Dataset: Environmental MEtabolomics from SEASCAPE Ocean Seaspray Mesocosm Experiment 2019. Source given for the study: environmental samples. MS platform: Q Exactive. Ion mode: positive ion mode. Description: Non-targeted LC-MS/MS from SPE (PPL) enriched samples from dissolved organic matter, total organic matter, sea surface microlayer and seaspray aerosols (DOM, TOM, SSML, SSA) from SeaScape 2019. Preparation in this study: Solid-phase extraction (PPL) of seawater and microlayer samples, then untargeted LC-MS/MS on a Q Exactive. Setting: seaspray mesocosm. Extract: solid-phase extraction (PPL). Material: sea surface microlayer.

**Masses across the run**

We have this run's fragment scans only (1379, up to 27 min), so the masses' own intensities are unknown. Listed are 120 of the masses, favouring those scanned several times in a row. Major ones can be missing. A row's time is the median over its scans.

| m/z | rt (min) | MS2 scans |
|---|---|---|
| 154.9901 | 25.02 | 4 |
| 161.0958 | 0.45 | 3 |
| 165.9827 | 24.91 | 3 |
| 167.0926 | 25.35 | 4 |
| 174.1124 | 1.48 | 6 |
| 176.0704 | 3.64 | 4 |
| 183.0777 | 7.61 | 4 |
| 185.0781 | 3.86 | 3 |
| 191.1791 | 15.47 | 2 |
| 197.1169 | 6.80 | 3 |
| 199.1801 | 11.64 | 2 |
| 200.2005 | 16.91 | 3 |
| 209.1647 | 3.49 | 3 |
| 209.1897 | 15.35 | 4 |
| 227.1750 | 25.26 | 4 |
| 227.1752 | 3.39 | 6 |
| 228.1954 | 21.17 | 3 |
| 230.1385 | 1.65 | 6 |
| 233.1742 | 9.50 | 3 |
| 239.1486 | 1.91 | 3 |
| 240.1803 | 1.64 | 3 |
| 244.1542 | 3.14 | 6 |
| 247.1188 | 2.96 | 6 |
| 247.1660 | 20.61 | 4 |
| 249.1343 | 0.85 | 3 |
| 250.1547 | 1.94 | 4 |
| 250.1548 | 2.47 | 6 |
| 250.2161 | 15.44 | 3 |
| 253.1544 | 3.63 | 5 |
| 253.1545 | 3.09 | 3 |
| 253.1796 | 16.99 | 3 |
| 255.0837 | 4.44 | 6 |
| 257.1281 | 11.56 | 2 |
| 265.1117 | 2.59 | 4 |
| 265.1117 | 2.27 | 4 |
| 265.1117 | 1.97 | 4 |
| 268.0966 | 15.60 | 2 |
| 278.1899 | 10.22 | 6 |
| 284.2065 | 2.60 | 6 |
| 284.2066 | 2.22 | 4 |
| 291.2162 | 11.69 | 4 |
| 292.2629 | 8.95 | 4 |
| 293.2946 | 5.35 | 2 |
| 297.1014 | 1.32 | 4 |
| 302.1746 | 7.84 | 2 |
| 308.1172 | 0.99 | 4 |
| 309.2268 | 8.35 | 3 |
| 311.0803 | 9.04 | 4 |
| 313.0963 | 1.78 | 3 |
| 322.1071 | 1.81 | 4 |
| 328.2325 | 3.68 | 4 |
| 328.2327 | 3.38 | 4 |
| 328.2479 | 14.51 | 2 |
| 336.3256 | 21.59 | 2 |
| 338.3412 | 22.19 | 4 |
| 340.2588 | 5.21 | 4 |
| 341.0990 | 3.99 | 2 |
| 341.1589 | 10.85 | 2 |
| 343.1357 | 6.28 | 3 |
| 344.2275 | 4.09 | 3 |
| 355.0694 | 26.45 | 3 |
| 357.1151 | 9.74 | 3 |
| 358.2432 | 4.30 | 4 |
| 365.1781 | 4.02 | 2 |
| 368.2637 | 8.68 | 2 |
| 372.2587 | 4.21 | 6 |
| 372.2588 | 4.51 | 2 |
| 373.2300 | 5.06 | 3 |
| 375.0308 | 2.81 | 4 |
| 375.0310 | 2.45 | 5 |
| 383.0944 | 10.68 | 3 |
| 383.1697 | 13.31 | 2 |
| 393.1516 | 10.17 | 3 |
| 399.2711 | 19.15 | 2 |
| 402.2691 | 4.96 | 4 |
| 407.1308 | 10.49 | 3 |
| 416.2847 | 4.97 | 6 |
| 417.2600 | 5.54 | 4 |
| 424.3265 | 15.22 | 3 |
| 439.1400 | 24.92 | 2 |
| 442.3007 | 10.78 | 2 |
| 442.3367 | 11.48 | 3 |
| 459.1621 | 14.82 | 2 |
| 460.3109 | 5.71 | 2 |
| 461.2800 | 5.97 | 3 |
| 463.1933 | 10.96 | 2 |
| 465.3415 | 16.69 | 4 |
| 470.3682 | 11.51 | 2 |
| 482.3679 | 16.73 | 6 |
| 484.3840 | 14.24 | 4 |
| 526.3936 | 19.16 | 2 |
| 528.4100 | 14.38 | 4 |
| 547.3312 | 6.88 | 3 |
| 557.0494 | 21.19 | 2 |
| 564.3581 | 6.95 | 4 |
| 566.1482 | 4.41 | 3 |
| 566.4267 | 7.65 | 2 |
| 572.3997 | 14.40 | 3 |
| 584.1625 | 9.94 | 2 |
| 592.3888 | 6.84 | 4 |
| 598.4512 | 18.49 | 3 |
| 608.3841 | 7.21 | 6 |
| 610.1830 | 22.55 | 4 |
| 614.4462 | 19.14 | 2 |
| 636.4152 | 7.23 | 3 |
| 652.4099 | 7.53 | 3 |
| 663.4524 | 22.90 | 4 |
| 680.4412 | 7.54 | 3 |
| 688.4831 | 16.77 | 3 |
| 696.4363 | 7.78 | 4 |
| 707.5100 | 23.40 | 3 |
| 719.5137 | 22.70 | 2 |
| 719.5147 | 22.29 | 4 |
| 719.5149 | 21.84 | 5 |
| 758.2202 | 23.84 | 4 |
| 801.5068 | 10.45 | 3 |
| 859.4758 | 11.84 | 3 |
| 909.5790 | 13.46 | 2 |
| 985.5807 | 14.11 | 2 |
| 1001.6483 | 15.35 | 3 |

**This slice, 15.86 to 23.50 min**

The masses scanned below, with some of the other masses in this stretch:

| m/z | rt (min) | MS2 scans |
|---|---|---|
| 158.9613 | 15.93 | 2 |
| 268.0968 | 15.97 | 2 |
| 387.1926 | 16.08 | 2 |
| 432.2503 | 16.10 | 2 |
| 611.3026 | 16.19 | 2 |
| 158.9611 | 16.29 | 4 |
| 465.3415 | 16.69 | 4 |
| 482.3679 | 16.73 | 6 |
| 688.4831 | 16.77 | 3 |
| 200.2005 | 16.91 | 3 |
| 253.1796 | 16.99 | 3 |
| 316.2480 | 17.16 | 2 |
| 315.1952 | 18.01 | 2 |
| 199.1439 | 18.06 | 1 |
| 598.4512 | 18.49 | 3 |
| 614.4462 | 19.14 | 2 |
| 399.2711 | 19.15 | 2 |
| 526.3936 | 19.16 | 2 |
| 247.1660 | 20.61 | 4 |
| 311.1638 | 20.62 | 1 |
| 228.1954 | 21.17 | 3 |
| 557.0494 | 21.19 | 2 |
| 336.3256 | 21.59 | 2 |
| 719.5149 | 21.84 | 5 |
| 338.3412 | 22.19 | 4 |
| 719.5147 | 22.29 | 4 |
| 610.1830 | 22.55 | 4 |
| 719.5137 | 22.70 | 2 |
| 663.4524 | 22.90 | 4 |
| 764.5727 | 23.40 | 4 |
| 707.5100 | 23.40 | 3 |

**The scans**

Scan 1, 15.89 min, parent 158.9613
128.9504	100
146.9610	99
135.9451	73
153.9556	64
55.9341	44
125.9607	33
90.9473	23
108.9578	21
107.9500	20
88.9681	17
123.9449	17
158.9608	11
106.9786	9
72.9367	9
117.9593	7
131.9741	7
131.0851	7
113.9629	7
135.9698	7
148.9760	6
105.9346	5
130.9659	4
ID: Reads as salt cluster ion.

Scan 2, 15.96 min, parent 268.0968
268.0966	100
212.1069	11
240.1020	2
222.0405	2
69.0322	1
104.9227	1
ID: Ion formula probably C16H14NO3+.
Peak formulas, by exact mass:
212.1069: C14H14NO+
240.1020: C15H14NO2+
268.0966: precursor

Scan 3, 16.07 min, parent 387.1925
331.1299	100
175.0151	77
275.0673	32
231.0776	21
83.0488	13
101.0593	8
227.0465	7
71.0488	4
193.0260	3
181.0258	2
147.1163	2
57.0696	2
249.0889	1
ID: Candidate ion formulas, none certain: C19H32O6P+, score 0.62; C24H28NaO3+, score 0.13. If C19H32O6P+: assigned product ions: 331.1299 C15H24O6P+, 275.0673 C11H16O6P+, 231.0776 C10H16O4P+, 227.0465 C10H12O4P+, 175.0151 C6H8O4P+, 101.0593 C5H9O2+, 83.0488 C5H7O+, 71.0488 C4H7O+. Losses from the precursor: C4H8 to 331.1299.

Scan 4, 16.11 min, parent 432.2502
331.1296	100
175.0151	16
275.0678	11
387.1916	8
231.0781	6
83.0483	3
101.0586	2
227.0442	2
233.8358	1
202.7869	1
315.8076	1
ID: Ion formula probably C21H39NO6P+. Another ion of the same compound would help confirm this.
Peak formulas, by exact mass:
175.0151: C6H8O4P+
231.0781: C10H16O4P+
275.0678: C11H16O6P+
331.1296: C15H24O6P+
387.1916: C19H32O6P+

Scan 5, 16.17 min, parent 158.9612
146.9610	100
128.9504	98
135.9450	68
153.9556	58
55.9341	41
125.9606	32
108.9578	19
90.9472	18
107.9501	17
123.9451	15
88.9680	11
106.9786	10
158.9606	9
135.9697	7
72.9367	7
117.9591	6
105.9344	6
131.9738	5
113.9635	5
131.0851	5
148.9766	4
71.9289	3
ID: Reads as inorganic or metal-containing ion.

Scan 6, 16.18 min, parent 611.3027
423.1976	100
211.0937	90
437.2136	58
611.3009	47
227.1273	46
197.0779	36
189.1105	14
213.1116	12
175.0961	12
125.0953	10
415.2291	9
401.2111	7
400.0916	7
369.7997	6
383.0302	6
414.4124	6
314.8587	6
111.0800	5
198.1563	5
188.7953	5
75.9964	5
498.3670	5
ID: Ion formula probably C29H48NaO12+.
Peak formulas, by exact mass:
111.0800: C7H11O+
125.0953: C8H13O+
175.0961: C8H15O4+
197.0779: C8H14NaO4+
211.0937: C9H16NaO4+
213.1116: C11H17O4+
227.1273: C12H19O4+
415.2291: C19H36NaO8+
423.1976: C20H32NaO8+
437.2136: C21H34NaO8+
611.3009: precursor

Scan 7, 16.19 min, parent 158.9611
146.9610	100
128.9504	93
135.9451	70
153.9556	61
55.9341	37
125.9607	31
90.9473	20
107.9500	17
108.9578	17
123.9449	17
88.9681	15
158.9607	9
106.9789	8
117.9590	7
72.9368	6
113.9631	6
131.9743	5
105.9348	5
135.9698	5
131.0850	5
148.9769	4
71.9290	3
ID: Reads as inorganic or metal-containing ion.

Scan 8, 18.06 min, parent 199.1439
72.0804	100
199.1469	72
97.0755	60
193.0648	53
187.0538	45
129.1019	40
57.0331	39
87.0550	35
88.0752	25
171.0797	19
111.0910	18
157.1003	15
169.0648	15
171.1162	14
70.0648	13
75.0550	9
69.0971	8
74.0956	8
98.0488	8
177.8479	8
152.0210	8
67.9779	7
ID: Small ions: 129.1019 C6H13N2O+, 111.0910 C6H11N2+, 97.0755 C5H9N2+, 88.0752 C4H10NO+, 87.0550 C3H7N2O+, 75.0550 C2H7N2O+, 72.0804 C4H10N+, 70.0648 C4H8N+, 57.0331 C3H5O+.

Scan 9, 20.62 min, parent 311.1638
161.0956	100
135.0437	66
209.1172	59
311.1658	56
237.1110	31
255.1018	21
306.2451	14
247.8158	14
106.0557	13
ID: [M+H]+ of C20H22O3, probably Avobenzone, COc1ccc(C(=O)CC(=O)c2ccc(C(C)(C)C)cc2)cc1. Class: Linear 1,3-diarylpropanoids.
Ranked candidates for C20H22O3 [M+H]+:
Avobenzone, COc1ccc(C(=O)CC(=O)c2ccc(C(C)(C)C)cc2)cc1 88%
something else 12%
Peak formulas, by exact mass:
135.0437: C8H7O2+ methylenedioxybenzyl or methoxybenzoyl
161.0956: C11H13O+ (*C(=O)c1ccc(C(C)(C)C)cc1)
209.1172: C12H17O3+
255.1018: C16H15O3+ (*c1ccc(C(=O)CC(=O)c2ccc(OC)cc2)cc1)
311.1658: precursor

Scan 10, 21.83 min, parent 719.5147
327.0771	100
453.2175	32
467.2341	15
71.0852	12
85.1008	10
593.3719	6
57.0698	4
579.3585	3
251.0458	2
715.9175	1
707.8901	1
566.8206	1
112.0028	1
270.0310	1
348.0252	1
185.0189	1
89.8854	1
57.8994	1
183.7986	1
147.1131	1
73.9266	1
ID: Likely formula C46H71O4P ([M+H]+, ion C46H72O4P+).
Peak formulas, by exact mass:
71.0852: C5H11+
85.1008: C6H13+
327.0771: C18H16O4P+
453.2175: C27H34O4P+
467.2341: C28H36O4P+

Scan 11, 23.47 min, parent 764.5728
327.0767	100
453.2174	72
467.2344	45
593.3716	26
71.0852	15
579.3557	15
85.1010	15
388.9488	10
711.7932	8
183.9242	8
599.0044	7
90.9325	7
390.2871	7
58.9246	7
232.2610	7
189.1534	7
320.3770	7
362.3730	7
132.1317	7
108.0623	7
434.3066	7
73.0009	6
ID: Small ions: 85.1010 C6H13+, 71.0852 C5H11+.

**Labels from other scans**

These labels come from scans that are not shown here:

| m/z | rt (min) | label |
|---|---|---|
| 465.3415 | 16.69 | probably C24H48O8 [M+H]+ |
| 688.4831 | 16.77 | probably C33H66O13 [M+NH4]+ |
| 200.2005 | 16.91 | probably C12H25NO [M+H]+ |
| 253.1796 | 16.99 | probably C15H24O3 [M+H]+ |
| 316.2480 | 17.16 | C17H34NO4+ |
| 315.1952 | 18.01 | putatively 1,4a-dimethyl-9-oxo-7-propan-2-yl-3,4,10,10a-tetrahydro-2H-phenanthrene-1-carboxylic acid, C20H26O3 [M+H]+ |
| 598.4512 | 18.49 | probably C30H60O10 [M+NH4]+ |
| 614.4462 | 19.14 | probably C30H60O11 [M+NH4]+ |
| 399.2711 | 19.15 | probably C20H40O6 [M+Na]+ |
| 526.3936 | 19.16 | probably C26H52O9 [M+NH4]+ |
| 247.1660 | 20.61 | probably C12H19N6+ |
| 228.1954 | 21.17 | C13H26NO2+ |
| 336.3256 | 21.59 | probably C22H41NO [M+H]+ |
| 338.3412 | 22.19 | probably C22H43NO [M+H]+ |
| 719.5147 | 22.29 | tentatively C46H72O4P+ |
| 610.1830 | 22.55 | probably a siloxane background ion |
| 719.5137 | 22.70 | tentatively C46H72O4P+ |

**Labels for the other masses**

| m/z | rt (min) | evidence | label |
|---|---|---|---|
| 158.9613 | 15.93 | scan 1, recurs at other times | probably a salt cluster ion (perhaps background, or a peak's tail) |
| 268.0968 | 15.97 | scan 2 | tentatively C16H14NO3+ |
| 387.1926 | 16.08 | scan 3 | unlabelled |
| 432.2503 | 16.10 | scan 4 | tentatively C21H39NO6P+ |
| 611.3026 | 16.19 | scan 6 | tentatively C29H48NaO12+ |
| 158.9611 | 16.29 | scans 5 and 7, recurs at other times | probably an inorganic or metal-containing ion (perhaps background, or a peak's tail) |
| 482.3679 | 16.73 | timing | probably [M+NH4]+ of the molecule that gives 465.3415 (C24H48O8) |
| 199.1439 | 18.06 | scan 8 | unlabelled |
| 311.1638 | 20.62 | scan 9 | likely Avobenzone, C20H22O3 [M+H]+ |
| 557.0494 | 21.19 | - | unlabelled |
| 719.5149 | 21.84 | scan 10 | probably C46H71O4P [M+H]+ |
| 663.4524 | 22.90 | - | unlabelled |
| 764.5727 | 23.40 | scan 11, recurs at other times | unlabelled (perhaps background, or a peak's tail) |
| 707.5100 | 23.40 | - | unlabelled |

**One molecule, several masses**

- At 16.69 min, 2 masses probably come from one molecule, C24H48O8: 465.3415 [M+H]+ and 482.3679 [M+NH4]+.